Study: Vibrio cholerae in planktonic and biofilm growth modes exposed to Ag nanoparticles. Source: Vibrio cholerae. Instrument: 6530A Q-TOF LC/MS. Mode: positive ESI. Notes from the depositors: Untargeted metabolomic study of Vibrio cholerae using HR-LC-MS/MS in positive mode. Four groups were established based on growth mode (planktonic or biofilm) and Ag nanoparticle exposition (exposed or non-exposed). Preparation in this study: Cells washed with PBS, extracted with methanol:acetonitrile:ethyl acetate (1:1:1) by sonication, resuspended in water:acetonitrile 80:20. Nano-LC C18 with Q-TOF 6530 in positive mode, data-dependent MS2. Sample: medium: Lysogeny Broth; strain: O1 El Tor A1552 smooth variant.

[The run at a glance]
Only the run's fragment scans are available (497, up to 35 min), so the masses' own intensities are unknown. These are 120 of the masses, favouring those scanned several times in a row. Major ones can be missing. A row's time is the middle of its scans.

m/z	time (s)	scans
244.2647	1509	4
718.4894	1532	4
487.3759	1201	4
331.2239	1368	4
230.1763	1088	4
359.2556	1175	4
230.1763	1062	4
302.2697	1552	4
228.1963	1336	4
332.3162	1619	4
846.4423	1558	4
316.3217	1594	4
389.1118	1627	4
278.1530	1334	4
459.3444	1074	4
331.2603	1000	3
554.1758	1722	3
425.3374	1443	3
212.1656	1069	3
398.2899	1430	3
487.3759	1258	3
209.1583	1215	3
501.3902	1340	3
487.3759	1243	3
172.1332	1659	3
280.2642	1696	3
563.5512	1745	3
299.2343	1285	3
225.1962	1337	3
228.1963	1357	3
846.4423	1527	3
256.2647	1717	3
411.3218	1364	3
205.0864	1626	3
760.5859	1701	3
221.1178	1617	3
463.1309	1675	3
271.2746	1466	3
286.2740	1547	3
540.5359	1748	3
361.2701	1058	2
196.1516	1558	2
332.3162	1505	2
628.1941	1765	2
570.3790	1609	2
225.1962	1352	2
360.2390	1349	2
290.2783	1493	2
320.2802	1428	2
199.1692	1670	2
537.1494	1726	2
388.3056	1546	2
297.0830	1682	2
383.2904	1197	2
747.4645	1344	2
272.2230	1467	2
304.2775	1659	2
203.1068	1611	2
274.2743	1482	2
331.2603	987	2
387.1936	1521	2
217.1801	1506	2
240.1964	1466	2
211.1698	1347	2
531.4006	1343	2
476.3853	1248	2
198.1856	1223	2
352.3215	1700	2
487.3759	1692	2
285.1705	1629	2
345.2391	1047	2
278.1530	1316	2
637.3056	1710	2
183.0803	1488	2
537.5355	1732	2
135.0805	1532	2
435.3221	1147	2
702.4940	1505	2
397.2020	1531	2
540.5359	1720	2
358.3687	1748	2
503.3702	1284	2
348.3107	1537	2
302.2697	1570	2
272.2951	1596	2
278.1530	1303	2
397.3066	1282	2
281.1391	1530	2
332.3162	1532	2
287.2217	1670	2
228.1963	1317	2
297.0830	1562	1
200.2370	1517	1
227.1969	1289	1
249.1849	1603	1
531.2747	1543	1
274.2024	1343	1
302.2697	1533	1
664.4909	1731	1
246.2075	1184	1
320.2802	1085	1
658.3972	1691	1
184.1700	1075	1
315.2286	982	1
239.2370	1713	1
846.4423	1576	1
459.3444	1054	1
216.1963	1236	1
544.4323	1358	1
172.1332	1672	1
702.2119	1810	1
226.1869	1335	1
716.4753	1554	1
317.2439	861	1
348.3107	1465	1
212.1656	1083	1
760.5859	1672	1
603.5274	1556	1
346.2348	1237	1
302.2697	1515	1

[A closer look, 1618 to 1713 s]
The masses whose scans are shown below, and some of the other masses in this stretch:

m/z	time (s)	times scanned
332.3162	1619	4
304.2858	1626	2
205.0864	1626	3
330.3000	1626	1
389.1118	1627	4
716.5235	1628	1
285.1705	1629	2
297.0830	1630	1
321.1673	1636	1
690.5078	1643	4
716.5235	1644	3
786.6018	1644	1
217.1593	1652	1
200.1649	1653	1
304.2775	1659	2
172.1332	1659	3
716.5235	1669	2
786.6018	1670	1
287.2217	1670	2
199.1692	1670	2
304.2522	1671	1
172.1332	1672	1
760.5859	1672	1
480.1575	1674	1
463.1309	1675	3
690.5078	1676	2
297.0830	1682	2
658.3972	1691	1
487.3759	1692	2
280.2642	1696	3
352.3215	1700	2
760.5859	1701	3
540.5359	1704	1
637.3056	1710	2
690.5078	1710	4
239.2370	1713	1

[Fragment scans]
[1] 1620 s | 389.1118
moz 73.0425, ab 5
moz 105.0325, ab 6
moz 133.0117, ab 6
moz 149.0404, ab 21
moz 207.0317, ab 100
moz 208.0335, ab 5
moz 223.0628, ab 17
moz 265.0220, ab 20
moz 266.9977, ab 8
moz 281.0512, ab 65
Reads as siloxane background ion. (p = 0.95)

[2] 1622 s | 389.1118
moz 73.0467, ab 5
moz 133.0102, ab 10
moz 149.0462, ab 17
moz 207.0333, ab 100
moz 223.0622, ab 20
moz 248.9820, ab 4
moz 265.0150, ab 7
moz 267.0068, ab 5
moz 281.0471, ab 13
Reads as siloxane background ion. (p = 0.95)

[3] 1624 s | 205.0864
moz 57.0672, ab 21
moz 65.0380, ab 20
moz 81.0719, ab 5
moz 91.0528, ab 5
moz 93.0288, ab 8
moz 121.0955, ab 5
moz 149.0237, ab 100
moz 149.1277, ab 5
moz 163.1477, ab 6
Ion formula C12H13O3+; adduct and structure open. (p = 0.97). Class: Benzene and substituted derivatives. This scan alone may not settle the call.
Peaks: 65.0380 = C5H5+; 149.0237 = C8H5O3+ loss of C4H8

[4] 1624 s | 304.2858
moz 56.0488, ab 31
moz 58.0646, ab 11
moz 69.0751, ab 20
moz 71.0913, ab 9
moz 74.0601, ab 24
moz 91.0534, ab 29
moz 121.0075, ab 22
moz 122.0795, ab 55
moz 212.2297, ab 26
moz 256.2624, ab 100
Small ions: 91.0534 C7H7+, 74.0601 C3H8NO+, 58.0646 C3H8N+, 56.0488 C3H6N+.

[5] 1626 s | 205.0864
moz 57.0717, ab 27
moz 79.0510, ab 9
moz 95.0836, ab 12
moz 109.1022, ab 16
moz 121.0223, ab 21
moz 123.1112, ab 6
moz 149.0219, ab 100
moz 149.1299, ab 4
Best ion formula, uncertain: C12H13O3+. (p = 0.66).
Peaks: 149.0219 = C8H5O3+ loss of C4H8

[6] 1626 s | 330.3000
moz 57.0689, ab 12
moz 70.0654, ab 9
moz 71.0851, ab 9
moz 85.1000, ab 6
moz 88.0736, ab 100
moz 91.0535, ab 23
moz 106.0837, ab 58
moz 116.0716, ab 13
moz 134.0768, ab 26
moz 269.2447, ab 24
Ion formula C19H40NO3+; adduct and structure open. This scan alone may not settle the call. Much of the strong signal is not assigned to this ion.

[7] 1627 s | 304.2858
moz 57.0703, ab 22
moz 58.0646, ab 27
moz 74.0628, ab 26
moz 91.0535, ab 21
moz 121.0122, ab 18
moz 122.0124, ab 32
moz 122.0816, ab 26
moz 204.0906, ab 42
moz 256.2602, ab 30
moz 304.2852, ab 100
Ion formula C17H38NO3+; adduct and structure open. This scan alone may not settle the call.

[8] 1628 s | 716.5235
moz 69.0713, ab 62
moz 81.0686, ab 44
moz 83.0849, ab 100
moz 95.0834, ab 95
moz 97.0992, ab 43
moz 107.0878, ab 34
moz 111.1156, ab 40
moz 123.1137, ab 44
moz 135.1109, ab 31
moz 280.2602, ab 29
Probably PA 36:3, C39H71O8P, as [M+NH4]+.

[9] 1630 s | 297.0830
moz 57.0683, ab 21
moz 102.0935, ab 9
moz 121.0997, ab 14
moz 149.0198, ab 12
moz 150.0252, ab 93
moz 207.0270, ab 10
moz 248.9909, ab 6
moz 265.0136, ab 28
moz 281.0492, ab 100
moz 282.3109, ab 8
Reads as siloxane background ion. This scan alone may not settle the call. (p = 0.93)

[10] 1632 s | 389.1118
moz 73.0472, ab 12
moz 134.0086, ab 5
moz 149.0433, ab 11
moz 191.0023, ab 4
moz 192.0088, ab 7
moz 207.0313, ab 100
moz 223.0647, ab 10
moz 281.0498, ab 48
Reads as siloxane background ion. (p = 0.95)

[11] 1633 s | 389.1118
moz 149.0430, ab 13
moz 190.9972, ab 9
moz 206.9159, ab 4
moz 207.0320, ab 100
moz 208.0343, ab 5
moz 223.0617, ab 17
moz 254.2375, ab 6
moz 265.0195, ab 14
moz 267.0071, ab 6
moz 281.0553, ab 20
Reads as siloxane background ion. (p = 0.95)

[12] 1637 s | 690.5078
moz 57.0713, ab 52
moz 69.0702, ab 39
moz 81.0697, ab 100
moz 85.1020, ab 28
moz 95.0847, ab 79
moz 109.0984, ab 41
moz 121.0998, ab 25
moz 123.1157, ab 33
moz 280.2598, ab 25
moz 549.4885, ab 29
Ion formula C37H73NO8P+; adduct and structure open. (p = 1.00). Class: Glycerophospholipids.
Peaks: 69.0702 = C5H9+; 81.0697 = C6H9+; 95.0847 = C7H11+; 123.1157 = C9H15+; 549.4885 = C35H65O4+

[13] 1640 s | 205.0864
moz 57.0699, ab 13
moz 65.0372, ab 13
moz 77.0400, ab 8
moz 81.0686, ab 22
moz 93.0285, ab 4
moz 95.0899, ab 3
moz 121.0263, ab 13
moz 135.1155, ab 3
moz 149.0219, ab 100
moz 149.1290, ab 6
Ion formula C12H13O3+; adduct and structure open.

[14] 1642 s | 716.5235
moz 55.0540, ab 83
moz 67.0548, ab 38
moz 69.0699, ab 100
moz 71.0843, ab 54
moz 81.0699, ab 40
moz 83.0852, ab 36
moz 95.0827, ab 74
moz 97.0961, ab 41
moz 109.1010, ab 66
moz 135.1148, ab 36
Best ion formula, uncertain: C39H75NO8P+. (p = 0.87). Class: Glycerophospholipids. This scan alone may not settle the call.
Peaks: 55.0540 = C4H7+; 67.0548 = C5H7+; 69.0699 = C5H9+; 81.0699 = C6H9+; 83.0852 = C6H11+; 109.1010 = C8H13+

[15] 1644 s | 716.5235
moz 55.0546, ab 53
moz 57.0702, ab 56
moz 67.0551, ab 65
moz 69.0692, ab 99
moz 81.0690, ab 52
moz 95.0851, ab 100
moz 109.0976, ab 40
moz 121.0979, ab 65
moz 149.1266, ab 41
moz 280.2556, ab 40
Ion formula C39H75NO8P+; adduct and structure open. This scan alone may not settle the call.

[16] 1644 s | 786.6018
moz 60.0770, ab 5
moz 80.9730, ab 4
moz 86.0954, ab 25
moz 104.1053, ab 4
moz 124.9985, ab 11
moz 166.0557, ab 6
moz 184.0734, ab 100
PC 36:2, C44H84NO8P, [M+H]+; phosphatidylcholine by its class-specific fragments.
Peaks: 86.0954 = C5H12N+; 124.9985 = C2H6O4P+; 184.0734 = C5H15NO4P+

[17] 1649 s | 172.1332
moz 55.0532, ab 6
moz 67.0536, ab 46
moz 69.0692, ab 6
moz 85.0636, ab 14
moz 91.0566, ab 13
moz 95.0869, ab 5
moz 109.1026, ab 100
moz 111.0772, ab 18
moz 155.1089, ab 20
Best ion formula, uncertain: C9H18NO2+. Another ion of the same compound would help confirm this.

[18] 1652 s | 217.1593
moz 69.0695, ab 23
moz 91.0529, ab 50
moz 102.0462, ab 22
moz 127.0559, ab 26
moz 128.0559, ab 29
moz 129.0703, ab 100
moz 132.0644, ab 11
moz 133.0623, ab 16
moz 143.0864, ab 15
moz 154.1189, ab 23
C15H21O+; most likely C15H20O as [M+H]+. No structure assigned.

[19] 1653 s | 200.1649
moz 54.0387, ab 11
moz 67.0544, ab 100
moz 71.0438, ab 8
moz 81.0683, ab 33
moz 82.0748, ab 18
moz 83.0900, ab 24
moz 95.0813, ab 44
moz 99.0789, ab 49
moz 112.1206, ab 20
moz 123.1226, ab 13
Ion formula C11H22NO2+; adduct and structure open. Much of the strong signal is not assigned to this ion.

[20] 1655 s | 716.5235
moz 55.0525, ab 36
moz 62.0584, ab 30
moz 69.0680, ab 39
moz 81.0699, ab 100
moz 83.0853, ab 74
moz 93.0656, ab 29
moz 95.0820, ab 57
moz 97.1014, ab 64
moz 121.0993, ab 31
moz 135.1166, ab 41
Ion formula C39H75NO8P+; adduct and structure open. This scan alone may not settle the call. (p = 0.98).
Peaks: 81.0699 = C6H9+; 83.0853 = C6H11+; 97.1014 = C7H13+; 135.1166 = C10H15+

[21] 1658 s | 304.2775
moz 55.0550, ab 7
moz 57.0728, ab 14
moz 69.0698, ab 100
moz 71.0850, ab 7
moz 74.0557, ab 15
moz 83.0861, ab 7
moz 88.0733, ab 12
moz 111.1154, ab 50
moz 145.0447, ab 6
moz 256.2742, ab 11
Small ions: 83.0861 C6H11+, 71.0850 C5H11+, 69.0698 C5H9+, 55.0550 C4H7+.

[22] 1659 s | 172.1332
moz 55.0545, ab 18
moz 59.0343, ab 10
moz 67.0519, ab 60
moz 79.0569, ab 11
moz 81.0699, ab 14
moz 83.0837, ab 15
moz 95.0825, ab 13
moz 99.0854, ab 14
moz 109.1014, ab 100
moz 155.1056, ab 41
Ion formula C9H18NO2+; adduct and structure open. This scan alone may not settle the call. (p = 0.98).
Peaks: 55.0545 = C4H7+; 81.0699 = C6H9+ loss of C3H9NO2; 109.1014 = C8H13+ loss of CH5NO2; 155.1056 = C9H15O2+ loss of NH3

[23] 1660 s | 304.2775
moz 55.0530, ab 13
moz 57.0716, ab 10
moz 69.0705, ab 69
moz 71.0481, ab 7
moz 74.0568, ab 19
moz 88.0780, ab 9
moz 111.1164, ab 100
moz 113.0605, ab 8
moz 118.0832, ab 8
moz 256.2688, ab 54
Small ions: 69.0705 C5H9+.

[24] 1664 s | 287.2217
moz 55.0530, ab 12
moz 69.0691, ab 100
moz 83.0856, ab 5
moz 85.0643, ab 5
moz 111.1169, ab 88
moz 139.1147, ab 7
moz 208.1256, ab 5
Likely 2,2,4-Trimethyl-1,3-pentadienol diisobutyrate, CC(C)C(=O)OCC(C)(C)C(OC(=O)C(C)C)C(C)C (C16H30O4, [M+H]+). (p = 0.84). Class: Carboxylic acids and derivatives.
Possible structures for C16H30O4 [M+H]+ (probability): 2,2,4-Trimethyl-1,3-pentadienol diisobutyrate, CC(C)C(=O)OCC(C)(C)C(OC(=O)C(C)C)C(C)C (0.84); not listed (0.16)
Peaks: 69.0691 = C5H9+; 83.0856 = C6H11+; 85.0643 = C5H9O+; 111.1169 = C8H15+

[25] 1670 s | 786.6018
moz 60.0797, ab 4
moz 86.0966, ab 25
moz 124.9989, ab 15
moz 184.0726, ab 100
PC 36:2, C44H84NO8P, [M+H]+; phosphatidylcholine by its class-specific fragments. Only the total of carbons and double bonds is known.
Peaks: 60.0797 = C3H10N+; 86.0966 = C5H12N+; 124.9989 = C2H6O4P+; 184.0726 = C5H15NO4P+

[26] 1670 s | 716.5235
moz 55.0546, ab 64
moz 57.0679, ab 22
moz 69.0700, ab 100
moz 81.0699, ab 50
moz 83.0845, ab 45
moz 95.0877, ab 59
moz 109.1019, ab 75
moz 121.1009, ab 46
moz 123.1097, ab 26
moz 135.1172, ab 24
Best ion formula, uncertain: C39H75NO8P+. (p = 0.85). Class: Glycerophospholipids.
Peaks: 55.0546 = C4H7+; 69.0700 = C5H9+; 81.0699 = C6H9+; 83.0845 = C6H11+; 121.1009 = C9H13+; 135.1172 = C10H15+

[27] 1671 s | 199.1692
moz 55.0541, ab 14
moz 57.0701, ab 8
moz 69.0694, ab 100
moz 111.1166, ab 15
Ion formula C12H23O2+; adduct and structure open. (p = 1.00).
Peaks: 55.0541 = C4H7+; 57.0701 = C4H9+; 69.0694 = C5H9+; 111.1166 = C8H15+ loss of C4H8O2

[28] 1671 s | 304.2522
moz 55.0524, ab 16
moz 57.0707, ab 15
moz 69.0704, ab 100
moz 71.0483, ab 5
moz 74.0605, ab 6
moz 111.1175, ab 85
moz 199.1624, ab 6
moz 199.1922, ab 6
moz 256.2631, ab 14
Small ions: 74.0605 C3H8NO+, 69.0704 C5H9+, 57.0707 C4H9+.

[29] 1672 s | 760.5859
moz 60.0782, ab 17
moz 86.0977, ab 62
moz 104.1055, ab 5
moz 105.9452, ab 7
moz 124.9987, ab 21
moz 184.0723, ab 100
Level 3: PC 34:1 | C42H82NO8P | [M+H]+.
Peaks: 124.9987 = C2H6O4P+; 184.0723 = C5H15NO4P+

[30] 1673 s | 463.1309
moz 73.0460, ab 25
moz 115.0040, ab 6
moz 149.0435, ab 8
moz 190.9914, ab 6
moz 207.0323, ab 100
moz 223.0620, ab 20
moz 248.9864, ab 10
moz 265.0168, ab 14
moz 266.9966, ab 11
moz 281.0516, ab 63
Reads as siloxane background ion. (p = 0.95)

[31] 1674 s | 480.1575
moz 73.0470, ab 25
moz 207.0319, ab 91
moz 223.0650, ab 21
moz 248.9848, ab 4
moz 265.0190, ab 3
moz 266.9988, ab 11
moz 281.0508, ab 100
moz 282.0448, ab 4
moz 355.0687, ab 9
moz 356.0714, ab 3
Reads as siloxane background ion. (p = 0.95)

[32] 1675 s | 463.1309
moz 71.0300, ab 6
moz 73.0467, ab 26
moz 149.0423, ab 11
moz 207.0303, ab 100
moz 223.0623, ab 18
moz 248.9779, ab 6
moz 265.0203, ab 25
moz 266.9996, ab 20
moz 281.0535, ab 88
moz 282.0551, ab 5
Reads as siloxane background ion. (p = 0.95)

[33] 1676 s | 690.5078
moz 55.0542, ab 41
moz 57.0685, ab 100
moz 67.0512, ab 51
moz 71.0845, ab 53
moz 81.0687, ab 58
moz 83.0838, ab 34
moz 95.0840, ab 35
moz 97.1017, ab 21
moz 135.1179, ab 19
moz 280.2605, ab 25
Ion formula C37H73NO8P+; adduct and structure open. This scan alone may not settle the call.

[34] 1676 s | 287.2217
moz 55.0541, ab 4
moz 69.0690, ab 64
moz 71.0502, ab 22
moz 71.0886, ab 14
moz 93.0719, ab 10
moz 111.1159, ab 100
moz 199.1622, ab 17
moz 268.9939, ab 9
Likely 2,2,4-Trimethyl-1,3-pentadienol diisobutyrate, CC(C)C(=O)OCC(C)(C)C(OC(=O)C(C)C)C(C)C (C16H30O4, [M+H]+). (p = 0.90). Class: Carboxylic acids and derivatives.
Possible structures for C16H30O4 [M+H]+ (probability): 2,2,4-Trimethyl-1,3-pentadienol diisobutyrate, CC(C)C(=O)OCC(C)(C)C(OC(=O)C(C)C)C(C)C (0.90); not listed (0.10)
Peaks: 55.0541 = C4H7+; 69.0690 = C5H9+; 111.1159 = C8H15+

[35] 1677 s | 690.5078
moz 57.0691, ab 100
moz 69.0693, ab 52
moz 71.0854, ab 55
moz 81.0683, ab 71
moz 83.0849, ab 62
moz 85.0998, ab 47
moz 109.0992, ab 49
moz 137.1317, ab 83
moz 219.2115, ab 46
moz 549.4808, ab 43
Lipid PE 32:1 (C37H72NO8P, [M+H]+); chains and positions are not fixed. (p = 0.93).
Peaks: 57.0691 = C4H9+; 69.0693 = C5H9+; 71.0854 = C5H11+; 83.0849 = C6H11+; 137.1317 = C10H17+

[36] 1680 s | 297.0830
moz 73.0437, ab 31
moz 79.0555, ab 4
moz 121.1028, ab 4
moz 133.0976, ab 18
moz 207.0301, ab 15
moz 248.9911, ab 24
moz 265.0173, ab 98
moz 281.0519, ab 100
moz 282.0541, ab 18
Reads as siloxane background ion. (p = 0.95)

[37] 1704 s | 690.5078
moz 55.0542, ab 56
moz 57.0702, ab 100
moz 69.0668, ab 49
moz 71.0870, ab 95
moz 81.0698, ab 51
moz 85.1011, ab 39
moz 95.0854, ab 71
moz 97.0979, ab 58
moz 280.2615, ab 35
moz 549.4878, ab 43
Level 3: PE 32:1 | C37H72NO8P | [M+H]+.
Peaks: 55.0542 = C4H7+; 57.0702 = C4H9+; 81.0698 = C6H9+; 85.1011 = C6H13+; 95.0854 = C7H11+; 280.2615 = C18H34NO+; 549.4878 = C35H65O4+

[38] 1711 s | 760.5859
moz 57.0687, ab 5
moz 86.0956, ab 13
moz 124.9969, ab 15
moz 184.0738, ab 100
Lipid: PC 34:1 (C42H82NO8P, [M+H]+).
Peaks: 86.0956 = C5H12N+; 184.0738 = C5H15NO4P+

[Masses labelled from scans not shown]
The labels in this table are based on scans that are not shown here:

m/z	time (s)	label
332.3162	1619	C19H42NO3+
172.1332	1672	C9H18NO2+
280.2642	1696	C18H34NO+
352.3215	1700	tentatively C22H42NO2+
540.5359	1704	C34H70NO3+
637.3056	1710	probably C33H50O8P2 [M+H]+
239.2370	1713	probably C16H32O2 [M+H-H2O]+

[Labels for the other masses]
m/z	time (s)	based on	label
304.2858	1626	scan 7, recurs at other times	probably C17H38NO3+ (perhaps background, or a peak's tail)
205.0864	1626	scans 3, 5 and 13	probably C12H13O3+
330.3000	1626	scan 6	probably C19H40NO3+ (the spectrum may be mixed)
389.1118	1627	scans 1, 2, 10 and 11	probably a siloxane background ion
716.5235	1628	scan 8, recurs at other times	likely PA 36:3, C39H71O8P [M+NH4]+ (perhaps background, or a peak's tail)
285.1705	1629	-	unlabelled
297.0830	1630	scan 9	probably a siloxane background ion
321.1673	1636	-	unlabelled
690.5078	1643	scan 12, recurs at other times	C37H73NO8P+ (perhaps background, or a peak's tail)
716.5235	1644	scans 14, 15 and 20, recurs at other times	tentatively C39H75NO8P+ (perhaps background, or a peak's tail)
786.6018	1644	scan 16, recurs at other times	PC 36:2, C44H84NO8P [M+H]+ (perhaps background, or a peak's tail)
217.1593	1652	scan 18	probably C15H20O [M+H]+
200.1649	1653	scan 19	probably C11H22NO2+ (the spectrum may be mixed)
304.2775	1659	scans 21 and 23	unlabelled
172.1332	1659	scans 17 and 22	tentatively C9H18NO2+
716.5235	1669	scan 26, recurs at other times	tentatively C39H75NO8P+ (perhaps background, or a peak's tail)
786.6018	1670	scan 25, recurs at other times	PC 36:2, C44H84NO8P [M+H]+ (perhaps background, or a peak's tail)
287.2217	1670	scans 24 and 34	likely 2,2,4-Trimethyl-1,3-pentadienol diisobutyrate, C16H30O4 [M+H]+, usually a lab contaminant
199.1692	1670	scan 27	C12H23O2+
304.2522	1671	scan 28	unlabelled
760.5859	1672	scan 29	PC 34:1, C42H82NO8P [M+H]+
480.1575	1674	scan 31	probably a siloxane background ion
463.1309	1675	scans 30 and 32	probably a siloxane background ion
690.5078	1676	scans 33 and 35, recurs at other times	PE 32:1, C37H72NO8P [M+H]+ (perhaps background, or a peak's tail)
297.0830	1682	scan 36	probably a siloxane background ion
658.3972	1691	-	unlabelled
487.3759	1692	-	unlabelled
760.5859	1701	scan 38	PC 34:1, C42H82NO8P [M+H]+
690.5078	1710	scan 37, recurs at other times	PE 32:1, C37H72NO8P [M+H]+ (perhaps background, or a peak's tail)